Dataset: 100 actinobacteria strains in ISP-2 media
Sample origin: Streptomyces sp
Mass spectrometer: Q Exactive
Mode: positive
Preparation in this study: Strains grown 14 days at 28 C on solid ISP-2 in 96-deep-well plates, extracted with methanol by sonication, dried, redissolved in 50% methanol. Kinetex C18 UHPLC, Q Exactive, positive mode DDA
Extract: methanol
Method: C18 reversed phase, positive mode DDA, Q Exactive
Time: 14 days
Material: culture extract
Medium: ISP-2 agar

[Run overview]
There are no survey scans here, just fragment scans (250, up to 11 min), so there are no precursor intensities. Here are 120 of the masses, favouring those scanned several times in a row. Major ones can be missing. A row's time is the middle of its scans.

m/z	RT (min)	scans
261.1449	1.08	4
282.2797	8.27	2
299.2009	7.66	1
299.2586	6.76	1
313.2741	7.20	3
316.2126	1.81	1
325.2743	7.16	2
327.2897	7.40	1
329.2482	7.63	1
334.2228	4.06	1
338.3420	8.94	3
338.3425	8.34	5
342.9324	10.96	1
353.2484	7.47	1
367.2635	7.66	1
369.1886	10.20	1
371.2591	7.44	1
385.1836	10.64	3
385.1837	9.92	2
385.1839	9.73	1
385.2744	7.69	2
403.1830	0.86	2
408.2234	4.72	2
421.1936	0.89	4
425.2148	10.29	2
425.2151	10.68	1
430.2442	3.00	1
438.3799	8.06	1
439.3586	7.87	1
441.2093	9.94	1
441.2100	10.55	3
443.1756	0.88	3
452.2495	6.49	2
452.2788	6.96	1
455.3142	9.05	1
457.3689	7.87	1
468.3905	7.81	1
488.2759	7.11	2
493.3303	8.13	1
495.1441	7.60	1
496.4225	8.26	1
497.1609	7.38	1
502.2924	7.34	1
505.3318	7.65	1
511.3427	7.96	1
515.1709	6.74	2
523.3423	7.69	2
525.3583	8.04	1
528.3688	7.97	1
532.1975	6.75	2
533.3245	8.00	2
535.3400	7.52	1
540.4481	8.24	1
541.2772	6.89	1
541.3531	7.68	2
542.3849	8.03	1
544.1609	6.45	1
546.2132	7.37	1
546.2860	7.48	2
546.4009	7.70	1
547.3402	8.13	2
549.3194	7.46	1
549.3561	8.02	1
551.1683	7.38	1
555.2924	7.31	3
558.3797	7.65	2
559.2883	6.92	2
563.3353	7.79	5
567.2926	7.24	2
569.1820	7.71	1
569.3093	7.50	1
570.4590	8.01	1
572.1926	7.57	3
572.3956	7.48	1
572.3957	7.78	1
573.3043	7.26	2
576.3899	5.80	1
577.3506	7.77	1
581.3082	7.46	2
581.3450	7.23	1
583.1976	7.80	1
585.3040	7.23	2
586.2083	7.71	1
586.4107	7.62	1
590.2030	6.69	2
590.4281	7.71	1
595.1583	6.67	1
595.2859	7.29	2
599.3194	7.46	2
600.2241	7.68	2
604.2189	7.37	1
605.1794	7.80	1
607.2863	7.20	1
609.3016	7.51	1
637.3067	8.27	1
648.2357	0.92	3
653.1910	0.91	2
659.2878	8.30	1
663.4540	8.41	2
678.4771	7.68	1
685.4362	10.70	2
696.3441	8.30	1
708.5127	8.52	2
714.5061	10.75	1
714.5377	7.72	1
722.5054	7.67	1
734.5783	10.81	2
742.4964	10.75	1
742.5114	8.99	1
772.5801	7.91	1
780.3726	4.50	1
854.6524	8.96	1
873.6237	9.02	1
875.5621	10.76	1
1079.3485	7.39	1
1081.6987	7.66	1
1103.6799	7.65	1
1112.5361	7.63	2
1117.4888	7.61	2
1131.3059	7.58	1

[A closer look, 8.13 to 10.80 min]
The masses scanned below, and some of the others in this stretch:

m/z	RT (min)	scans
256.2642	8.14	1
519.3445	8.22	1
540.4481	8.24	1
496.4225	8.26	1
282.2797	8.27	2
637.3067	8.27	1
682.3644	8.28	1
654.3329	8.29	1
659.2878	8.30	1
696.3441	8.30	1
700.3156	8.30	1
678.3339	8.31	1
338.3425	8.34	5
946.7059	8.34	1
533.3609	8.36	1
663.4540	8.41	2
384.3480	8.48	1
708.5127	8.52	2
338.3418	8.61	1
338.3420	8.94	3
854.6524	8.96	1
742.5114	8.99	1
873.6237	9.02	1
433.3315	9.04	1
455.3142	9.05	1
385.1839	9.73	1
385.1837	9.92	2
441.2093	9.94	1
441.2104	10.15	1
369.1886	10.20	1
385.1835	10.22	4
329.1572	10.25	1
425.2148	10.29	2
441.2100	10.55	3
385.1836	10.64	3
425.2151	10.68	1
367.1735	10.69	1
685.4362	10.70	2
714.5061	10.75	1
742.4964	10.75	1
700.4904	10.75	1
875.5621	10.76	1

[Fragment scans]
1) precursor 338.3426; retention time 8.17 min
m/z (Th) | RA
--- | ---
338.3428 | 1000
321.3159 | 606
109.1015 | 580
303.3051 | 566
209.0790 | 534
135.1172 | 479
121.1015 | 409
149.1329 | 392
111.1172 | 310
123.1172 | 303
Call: A weak lead: FA 22:1 amide, C22H43NO, [M+H]+. (p = 0.58).
Fragment ions: m/z 109.1015 C8H13+; m/z 111.1172 C8H15+; m/z 121.1015 C9H13+; m/z 123.1172 C9H15+; m/z 135.1172 C10H15+; m/z 149.1329 C11H17+; m/z 303.3051 C22H39+ loss of H2O + NH3; m/z 321.3159 C22H41O+ loss of NH3; m/z 338.3428 C22H44NO+ precursor

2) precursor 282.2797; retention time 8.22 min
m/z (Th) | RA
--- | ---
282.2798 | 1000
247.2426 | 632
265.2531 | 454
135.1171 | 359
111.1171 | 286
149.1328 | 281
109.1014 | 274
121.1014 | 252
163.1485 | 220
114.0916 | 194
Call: A weak lead: FA 18:1 amide, C18H35NO, [M+H]+. (p = 0.52).
Fragment ions: m/z 109.1014 C8H13+; m/z 111.1171 C8H15+; m/z 114.0916 C6H12NO+; m/z 121.1014 C9H13+; m/z 135.1171 C10H15+; m/z 149.1328 C11H17+; m/z 247.2426 C18H31+ loss of H2O + NH3; m/z 265.2531 C18H33O+ loss of NH3; m/z 282.2798 C18H36NO+ precursor

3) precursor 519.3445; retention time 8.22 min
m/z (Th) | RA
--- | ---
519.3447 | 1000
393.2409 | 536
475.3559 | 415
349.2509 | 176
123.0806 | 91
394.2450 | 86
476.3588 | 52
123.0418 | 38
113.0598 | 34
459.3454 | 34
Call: Losses from the precursor: CO2 to 475.3559. Small ions: 113.0598 C6H9O2+.

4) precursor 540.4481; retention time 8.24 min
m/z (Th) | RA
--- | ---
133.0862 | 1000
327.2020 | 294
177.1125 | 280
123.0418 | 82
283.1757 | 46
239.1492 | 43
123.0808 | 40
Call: Tentatively CCCCCCCCCCCCCCOCCOCCOCCOCCOCCOCCOCCO or a related isomer (C28H58O8, [M+NH4]+). (p = 0.50). Likely class: Organooxygen compounds.
Fragment ions: m/z 239.1492 C10H23O6+; m/z 283.1757 C12H27O7+; m/z 327.2020 C14H31O8+

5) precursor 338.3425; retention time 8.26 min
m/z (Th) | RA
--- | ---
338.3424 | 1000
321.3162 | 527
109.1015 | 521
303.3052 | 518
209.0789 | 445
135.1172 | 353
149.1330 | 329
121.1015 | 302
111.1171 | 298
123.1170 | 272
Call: Level 3: C22H43NO | [M+H]+ | FA 22:1 amide or isomer. Class: fatty acid amide.
Fragment ions: m/z 109.1015 C8H13+; m/z 111.1171 C8H15+; m/z 121.1015 C9H13+; m/z 123.1170 C9H15+; m/z 135.1172 C10H15+; m/z 149.1330 C11H17+; m/z 303.3052 C22H39+ loss of H2O + NH3; m/z 321.3162 C22H41O+ loss of NH3; m/z 338.3424 C22H44NO+ precursor

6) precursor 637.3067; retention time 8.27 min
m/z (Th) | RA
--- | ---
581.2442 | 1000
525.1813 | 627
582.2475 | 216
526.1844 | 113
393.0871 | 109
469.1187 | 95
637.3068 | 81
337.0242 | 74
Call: Best ion formula, uncertain: C33H51O8P2+. (p = 0.58).
Fragment ions: m/z 393.0871 C15H23O8P2+; m/z 469.1187 C21H27O8P2+; m/z 525.1813 C25H35O8P2+; m/z 581.2442 C29H43O8P2+ loss of C4H8; m/z 637.3068 C33H51O8P2+ precursor
Chance of each structure for C33H50O8P2 [M+H]+: CC(C)(C)c1ccc(OP2(=O)OCC3(CO2)COP(=O)(Oc2ccc(C(C)(C)C)cc2C(C)(C)C)OC3)c(C(C)(C)C)c1: 47%; other: 53%

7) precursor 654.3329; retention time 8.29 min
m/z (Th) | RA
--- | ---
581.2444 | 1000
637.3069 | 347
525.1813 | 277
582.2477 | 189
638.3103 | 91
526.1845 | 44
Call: Best ion formula, uncertain: C33H54NO8P2+. The call may need more than this one scan. (p = 0.50).
Fragment ions: m/z 525.1813 C25H35O8P2+; m/z 581.2444 C29H43O8P2+ loss of C4H11N; m/z 637.3069 C33H51O8P2+ loss of NH3
Chance of each structure for C33H50O8P2 [M+NH4]+: CC(C)(C)c1ccc(OP2(=O)OCC3(CO2)COP(=O)(Oc2ccc(C(C)(C)C)cc2C(C)(C)C)OC3)c(C(C)(C)C)c1: 25%; other: 75%

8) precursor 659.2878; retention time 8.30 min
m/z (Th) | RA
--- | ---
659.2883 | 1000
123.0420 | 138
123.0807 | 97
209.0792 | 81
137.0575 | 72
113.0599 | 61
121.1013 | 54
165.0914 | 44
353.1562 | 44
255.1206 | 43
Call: Small ions: 121.1013 C9H13+, 113.0599 C6H9O2+. Candidate ion formulas, none certain: C29H48NaO15+, score 0.11.

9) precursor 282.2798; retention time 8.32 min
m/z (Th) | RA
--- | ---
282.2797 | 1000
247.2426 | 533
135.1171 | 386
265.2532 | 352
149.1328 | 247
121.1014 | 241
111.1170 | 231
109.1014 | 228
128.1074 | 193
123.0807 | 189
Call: A weak lead: FA 18:1 amide, C18H35NO, [M+H]+. (p = 0.51).
Fragment ions: m/z 109.1014 C8H13+; m/z 111.1170 C8H15+; m/z 121.1014 C9H13+; m/z 128.1074 C7H14NO+; m/z 135.1171 C10H15+; m/z 149.1328 C11H17+; m/z 247.2426 C18H31+ loss of H2O + NH3; m/z 265.2532 C18H33O+ loss of NH3; m/z 282.2797 C18H36NO+ precursor

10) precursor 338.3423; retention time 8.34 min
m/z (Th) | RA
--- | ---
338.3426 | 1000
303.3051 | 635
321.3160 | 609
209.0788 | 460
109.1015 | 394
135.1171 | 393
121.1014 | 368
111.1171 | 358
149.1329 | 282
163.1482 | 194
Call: A weak lead: FA 22:1 amide, C22H43NO, [M+H]+. (p = 0.59).
Fragment ions: m/z 109.1015 C8H13+; m/z 111.1171 C8H15+; m/z 121.1014 C9H13+; m/z 135.1171 C10H15+; m/z 149.1329 C11H17+; m/z 163.1482 C12H19+; m/z 303.3051 C22H39+ loss of H2O + NH3; m/z 321.3160 C22H41O+ loss of NH3; m/z 338.3426 C22H44NO+ precursor

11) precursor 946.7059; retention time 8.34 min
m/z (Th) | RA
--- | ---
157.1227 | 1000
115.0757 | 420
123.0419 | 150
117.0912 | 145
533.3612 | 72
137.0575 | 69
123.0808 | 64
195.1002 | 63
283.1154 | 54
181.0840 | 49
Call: Small ions: 157.1227 C9H17O2+, 117.0912 C6H13O2+, 115.0757 C6H11O2+.

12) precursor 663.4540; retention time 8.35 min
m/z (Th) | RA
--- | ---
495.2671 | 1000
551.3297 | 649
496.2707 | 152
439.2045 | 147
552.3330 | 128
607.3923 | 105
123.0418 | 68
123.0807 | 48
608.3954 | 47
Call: [M+H]+ of C42H63O4P, probably Tris(2,4-di-tert-butylphenyl)phosphate, CC(C)(C)c1ccc(OP(=O)(Oc2ccc(C(C)(C)C)cc2C(C)(C)C)Oc2ccc(C(C)(C)C)cc2C(C)(C)C)c(C(C)(C)C)c1. (p = 0.81).
Fragment ions: m/z 439.2045 C26H32O4P+; m/z 495.2671 C30H40O4P+; m/z 551.3297 C34H48O4P+; m/z 607.3923 C38H56O4P+ loss of C4H8
Chance of each structure for C42H63O4P [M+H]+: Tris(2,4-di-tert-butylphenyl)phosphate, CC(C)(C)c1ccc(OP(=O)(Oc2ccc(C(C)(C)C)cc2C(C)(C)C)Oc2ccc(C(C)(C)C)cc2C(C)(C)C)c(C(C)(C)C)c1: 81%; other: 19%

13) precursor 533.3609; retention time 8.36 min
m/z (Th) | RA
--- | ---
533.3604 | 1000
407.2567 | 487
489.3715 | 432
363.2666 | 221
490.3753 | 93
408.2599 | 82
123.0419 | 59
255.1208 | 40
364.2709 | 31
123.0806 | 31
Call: Losses from the precursor: CO2 to 489.3715.

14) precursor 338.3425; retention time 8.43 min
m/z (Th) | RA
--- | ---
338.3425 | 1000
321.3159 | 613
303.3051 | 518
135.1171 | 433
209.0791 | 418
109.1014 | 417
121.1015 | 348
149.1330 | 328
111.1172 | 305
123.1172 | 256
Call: C22H43NO, [M+H]+: FA 22:1 amide or an isomer (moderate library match).
Fragment ions: m/z 109.1014 C8H13+; m/z 111.1172 C8H15+; m/z 121.1015 C9H13+; m/z 123.1172 C9H15+; m/z 135.1171 C10H15+; m/z 149.1330 C11H17+; m/z 303.3051 C22H39+ loss of H2O + NH3; m/z 321.3159 C22H41O+ loss of NH3; m/z 338.3425 C22H44NO+ precursor

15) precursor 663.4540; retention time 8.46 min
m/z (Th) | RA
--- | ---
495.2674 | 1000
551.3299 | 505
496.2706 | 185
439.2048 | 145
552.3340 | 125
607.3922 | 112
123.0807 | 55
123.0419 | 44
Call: [M+H]+ of C42H63O4P, probably Tris(2,4-di-tert-butylphenyl)phosphate, CC(C)(C)c1ccc(OP(=O)(Oc2ccc(C(C)(C)C)cc2C(C)(C)C)Oc2ccc(C(C)(C)C)cc2C(C)(C)C)c(C(C)(C)C)c1. (p = 0.82). Likely class: Organic phosphoric acids and derivatives.
Fragment ions: m/z 439.2048 C26H32O4P+; m/z 495.2674 C30H40O4P+; m/z 551.3299 C34H48O4P+; m/z 607.3922 C38H56O4P+ loss of C4H8
Chance of each structure for C42H63O4P [M+H]+: Tris(2,4-di-tert-butylphenyl)phosphate, CC(C)(C)c1ccc(OP(=O)(Oc2ccc(C(C)(C)C)cc2C(C)(C)C)Oc2ccc(C(C)(C)C)cc2C(C)(C)C)c(C(C)(C)C)c1: 82%; other: 18%

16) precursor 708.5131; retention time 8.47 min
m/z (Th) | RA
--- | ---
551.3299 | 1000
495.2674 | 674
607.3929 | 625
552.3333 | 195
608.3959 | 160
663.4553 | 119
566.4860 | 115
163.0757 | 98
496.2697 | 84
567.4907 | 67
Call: Best ion formula, uncertain: C37H75NO9P+. This scan alone may not settle the call.

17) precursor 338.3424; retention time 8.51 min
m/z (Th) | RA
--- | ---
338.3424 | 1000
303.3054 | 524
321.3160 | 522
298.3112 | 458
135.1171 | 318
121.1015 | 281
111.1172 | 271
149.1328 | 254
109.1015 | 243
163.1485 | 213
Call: C22H43NO, [M+H]+: FA 22:1 amide or an isomer (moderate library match). Double-bond position and branching are not determined.
Fragment ions: m/z 109.1015 C8H13+; m/z 111.1172 C8H15+; m/z 121.1015 C9H13+; m/z 135.1171 C10H15+; m/z 149.1328 C11H17+; m/z 163.1485 C12H19+; m/z 303.3054 C22H39+ loss of H2O + NH3; m/z 321.3160 C22H41O+ loss of NH3; m/z 338.3424 C22H44NO+ precursor

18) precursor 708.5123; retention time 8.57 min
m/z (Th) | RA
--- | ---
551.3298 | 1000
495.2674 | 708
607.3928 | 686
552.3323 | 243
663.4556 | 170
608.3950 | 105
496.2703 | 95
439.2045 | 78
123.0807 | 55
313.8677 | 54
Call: Losses from the precursor: C2H7N to 663.4556.

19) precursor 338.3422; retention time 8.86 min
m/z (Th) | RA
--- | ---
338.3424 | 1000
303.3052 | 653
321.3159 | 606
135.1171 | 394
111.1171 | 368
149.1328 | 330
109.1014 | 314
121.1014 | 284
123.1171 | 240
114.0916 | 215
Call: Likely formula C22H43NO ([M+H]+, ion C22H44NO+). (p = 0.95). Likely class: Fatty Acyls.
Fragment ions: m/z 109.1014 C8H13+; m/z 111.1171 C8H15+; m/z 114.0916 C6H12NO+; m/z 121.1014 C9H13+; m/z 123.1171 C9H15+; m/z 135.1171 C10H15+; m/z 149.1328 C11H17+; m/z 303.3052 C22H39+ loss of H2O + NH3; m/z 321.3159 C22H41O+ loss of NH3; m/z 338.3424 C22H44NO+ precursor

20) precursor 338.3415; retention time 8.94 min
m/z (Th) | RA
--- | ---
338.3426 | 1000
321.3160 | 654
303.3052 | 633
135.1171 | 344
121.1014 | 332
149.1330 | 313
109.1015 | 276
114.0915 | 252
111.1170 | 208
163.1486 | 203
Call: Tentative: FA 22:1 amide (C22H43NO, [M+H]+).
Fragment ions: m/z 109.1015 C8H13+; m/z 111.1170 C8H15+; m/z 114.0915 C6H12NO+; m/z 121.1014 C9H13+; m/z 135.1171 C10H15+; m/z 149.1330 C11H17+; m/z 163.1486 C12H19+; m/z 303.3052 C22H39+ loss of H2O + NH3; m/z 321.3160 C22H41O+ loss of NH3; m/z 338.3426 C22H44NO+ precursor

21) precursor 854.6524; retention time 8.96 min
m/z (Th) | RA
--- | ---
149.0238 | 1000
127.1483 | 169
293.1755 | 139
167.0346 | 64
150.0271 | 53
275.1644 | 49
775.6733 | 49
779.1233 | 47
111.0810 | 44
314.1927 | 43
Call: Best ion formula, uncertain: C52H88NO8+. Another ion of the same compound would help confirm this. (p = 0.74).
Fragment ions: m/z 111.0810 C7H11O+; m/z 127.1483 C9H19+; m/z 149.0238 C8H5O3+; m/z 167.0346 C8H7O4+; m/z 275.1644 C17H23O3+; m/z 293.1755 C17H25O4+

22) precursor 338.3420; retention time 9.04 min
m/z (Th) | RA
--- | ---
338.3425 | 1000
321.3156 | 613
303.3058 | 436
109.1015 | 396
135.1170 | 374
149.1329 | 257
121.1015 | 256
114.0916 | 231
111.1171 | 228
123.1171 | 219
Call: Level 3: C22H43NO | [M+H]+ | FA 22:1 amide or isomer.
Fragment ions: m/z 109.1015 C8H13+; m/z 111.1171 C8H15+; m/z 114.0916 C6H12NO+; m/z 121.1015 C9H13+; m/z 123.1171 C9H15+; m/z 135.1170 C10H15+; m/z 149.1329 C11H17+; m/z 303.3058 C22H39+ loss of H2O + NH3; m/z 321.3156 C22H41O+ loss of NH3; m/z 338.3425 C22H44NO+ precursor

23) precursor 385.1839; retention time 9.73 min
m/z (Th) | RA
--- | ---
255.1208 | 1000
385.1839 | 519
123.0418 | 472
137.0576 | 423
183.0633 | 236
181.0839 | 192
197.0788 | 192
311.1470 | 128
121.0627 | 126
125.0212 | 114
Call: Best ion formula, uncertain: C17H30NaO8+. (p = 0.60).
Fragment ions: m/z 121.0627 C6H10NaO+; m/z 125.0212 C4H6NaO3+; m/z 137.0576 C6H10NaO2+; m/z 181.0839 C8H14NaO3+; m/z 183.0633 C7H12NaO4+; m/z 197.0788 C8H14NaO4+; m/z 255.1208 C11H20NaO5+; m/z 311.1470 C14H24NaO6+ loss of C3H6O2; m/z 385.1839 C17H30NaO8+ precursor

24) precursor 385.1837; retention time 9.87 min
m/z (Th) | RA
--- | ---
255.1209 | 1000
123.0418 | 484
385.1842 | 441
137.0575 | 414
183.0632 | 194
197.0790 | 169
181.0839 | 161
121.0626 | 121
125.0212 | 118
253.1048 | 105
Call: Best ion formula, uncertain: C17H30NaO8+. (p = 0.60).
Fragment ions: m/z 121.0626 C6H10NaO+; m/z 125.0212 C4H6NaO3+; m/z 137.0575 C6H10NaO2+; m/z 181.0839 C8H14NaO3+; m/z 183.0632 C7H12NaO4+; m/z 197.0790 C8H14NaO4+; m/z 253.1048 C11H18NaO5+; m/z 255.1209 C11H20NaO5+; m/z 385.1842 C17H30NaO8+ precursor

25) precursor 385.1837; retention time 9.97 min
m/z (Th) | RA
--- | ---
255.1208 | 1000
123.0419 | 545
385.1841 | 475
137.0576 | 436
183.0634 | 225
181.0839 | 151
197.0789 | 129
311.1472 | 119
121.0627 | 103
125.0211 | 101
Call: Best ion formula, uncertain: C17H30NaO8+. (p = 0.60).
Fragment ions: m/z 121.0627 C6H10NaO+; m/z 125.0211 C4H6NaO3+; m/z 137.0576 C6H10NaO2+; m/z 181.0839 C8H14NaO3+; m/z 183.0634 C7H12NaO4+; m/z 197.0789 C8H14NaO4+; m/z 255.1208 C11H20NaO5+; m/z 385.1841 C17H30NaO8+ precursor

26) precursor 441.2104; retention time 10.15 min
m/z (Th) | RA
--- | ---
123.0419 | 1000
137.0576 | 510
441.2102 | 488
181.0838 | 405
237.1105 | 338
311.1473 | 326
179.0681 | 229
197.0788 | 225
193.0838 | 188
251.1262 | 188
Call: Likely formula C20H34O9 ([M+Na]+, ion C20H34NaO9+). (p = 0.86).
Fragment ions: m/z 137.0576 C6H10NaO2+; m/z 179.0681 C8H12NaO3+; m/z 181.0838 C8H14NaO3+; m/z 193.0838 C9H14NaO3+; m/z 197.0788 C8H14NaO4+; m/z 237.1105 C11H18NaO4+; m/z 251.1262 C12H20NaO4+; m/z 441.2102 C20H34NaO9+ precursor

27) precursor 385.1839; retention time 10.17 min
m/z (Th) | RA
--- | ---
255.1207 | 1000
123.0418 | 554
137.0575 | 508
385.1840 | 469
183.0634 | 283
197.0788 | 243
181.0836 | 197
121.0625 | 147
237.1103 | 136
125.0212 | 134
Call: Best ion formula, uncertain: C17H30NaO8+. (p = 0.60).
Fragment ions: m/z 121.0625 C6H10NaO+; m/z 125.0212 C4H6NaO3+; m/z 137.0575 C6H10NaO2+; m/z 181.0836 C8H14NaO3+; m/z 183.0634 C7H12NaO4+; m/z 197.0788 C8H14NaO4+; m/z 237.1103 C11H18NaO4+; m/z 255.1207 C11H20NaO5+; m/z 385.1840 C17H30NaO8+ precursor

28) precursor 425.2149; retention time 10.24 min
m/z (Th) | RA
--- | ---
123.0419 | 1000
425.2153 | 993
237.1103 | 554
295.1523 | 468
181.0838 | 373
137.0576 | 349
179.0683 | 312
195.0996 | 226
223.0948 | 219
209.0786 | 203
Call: Likely formula C20H34O8 ([M+Na]+, ion C20H34NaO8+). (p = 0.91).
Fragment ions: m/z 137.0576 C6H10NaO2+; m/z 179.0683 C8H12NaO3+; m/z 181.0838 C8H14NaO3+; m/z 195.0996 C9H16NaO3+; m/z 209.0786 C9H14NaO4+; m/z 223.0948 C10H16NaO4+; m/z 237.1103 C11H18NaO4+; m/z 295.1523 C14H24NaO5+; m/z 425.2153 C20H34NaO8+ precursor

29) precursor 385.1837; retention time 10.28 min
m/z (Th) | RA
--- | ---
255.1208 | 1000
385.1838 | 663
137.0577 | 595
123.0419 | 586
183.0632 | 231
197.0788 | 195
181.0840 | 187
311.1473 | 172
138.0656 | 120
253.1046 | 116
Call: Best ion formula, uncertain: C17H30NaO8+. (p = 0.60).
Fragment ions: m/z 137.0577 C6H10NaO2+; m/z 181.0840 C8H14NaO3+; m/z 183.0632 C7H12NaO4+; m/z 197.0788 C8H14NaO4+; m/z 253.1046 C11H18NaO5+; m/z 255.1208 C11H20NaO5+; m/z 385.1838 C17H30NaO8+ precursor

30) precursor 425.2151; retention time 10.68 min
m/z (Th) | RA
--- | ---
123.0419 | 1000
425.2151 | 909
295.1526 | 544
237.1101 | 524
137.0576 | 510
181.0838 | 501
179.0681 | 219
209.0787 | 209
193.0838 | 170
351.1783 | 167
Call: Likely formula C20H34O8 ([M+Na]+, ion C20H34NaO8+). (p = 0.91).
Fragment ions: m/z 137.0576 C6H10NaO2+; m/z 179.0681 C8H12NaO3+; m/z 181.0838 C8H14NaO3+; m/z 193.0838 C9H14NaO3+; m/z 209.0787 C9H14NaO4+; m/z 237.1101 C11H18NaO4+; m/z 351.1783 C17H28NaO6+ loss of C3H6O2; m/z 425.2151 C20H34NaO8+ precursor

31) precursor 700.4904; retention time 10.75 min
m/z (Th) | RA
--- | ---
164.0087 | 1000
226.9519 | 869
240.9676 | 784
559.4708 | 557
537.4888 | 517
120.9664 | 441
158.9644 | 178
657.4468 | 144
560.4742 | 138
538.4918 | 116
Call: Likely formula C36H72NO8P ([M+Na]+, ion C36H72NNaO8P+).

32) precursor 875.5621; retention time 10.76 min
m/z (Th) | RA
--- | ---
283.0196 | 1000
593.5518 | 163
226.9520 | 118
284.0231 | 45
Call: Likely formula C44H85O13P ([M+Na]+, ion C44H85NaO13P+). (p = 0.98).
Fragment ions: m/z 283.0196 C6H13NaO9P+; m/z 593.5518 C38H73O4+

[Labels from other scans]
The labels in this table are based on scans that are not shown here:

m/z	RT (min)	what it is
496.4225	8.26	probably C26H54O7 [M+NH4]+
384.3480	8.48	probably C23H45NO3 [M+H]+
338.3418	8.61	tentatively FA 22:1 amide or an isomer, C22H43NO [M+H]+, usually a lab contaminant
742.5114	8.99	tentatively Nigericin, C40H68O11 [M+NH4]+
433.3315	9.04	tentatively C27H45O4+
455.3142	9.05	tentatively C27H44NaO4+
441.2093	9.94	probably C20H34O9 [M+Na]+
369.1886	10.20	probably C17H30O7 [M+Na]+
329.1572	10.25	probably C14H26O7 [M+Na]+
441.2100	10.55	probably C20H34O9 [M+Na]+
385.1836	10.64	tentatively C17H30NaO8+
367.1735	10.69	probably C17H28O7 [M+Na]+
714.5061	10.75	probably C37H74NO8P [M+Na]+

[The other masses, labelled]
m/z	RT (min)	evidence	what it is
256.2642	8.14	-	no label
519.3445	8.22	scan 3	no label
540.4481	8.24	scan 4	tentatively CCCCCCCCCCCCCCOCCOCCOCCOCCOCCOCCOCCO or an isomer, C28H58O8 [M+NH4]+, usually a lab contaminant
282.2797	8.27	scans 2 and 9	tentatively FA 18:1 amide, C18H35NO [M+H]+, usually a lab contaminant
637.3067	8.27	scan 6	tentatively C33H51O8P2+
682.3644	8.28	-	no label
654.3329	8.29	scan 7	tentatively C33H54NO8P2+
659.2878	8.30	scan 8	no label
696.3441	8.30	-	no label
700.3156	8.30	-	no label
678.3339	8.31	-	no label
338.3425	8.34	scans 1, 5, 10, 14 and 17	tentatively FA 22:1 amide, C22H43NO [M+H]+, usually a lab contaminant
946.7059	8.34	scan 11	no label
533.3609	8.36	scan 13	no label
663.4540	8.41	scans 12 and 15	likely Tris(2,4-di-tert-butylphenyl)phosphate, C42H63O4P [M+H]+, usually a lab contaminant
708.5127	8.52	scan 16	tentatively C37H75NO9P+
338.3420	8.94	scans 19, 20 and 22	tentatively FA 22:1 amide or an isomer, C22H43NO [M+H]+, usually a lab contaminant
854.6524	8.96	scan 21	tentatively C52H88NO8+
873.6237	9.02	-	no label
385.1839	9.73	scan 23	tentatively C17H30NaO8+
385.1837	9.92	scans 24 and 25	tentatively C17H30NaO8+
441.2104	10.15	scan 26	probably C20H34O9 [M+Na]+
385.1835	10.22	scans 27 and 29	tentatively C17H30NaO8+
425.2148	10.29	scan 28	probably C20H34O8 [M+Na]+
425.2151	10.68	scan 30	probably C20H34O8 [M+Na]+
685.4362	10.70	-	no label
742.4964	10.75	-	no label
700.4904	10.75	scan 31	probably C36H72NO8P [M+Na]+
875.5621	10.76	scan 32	probably C44H85O13P [M+Na]+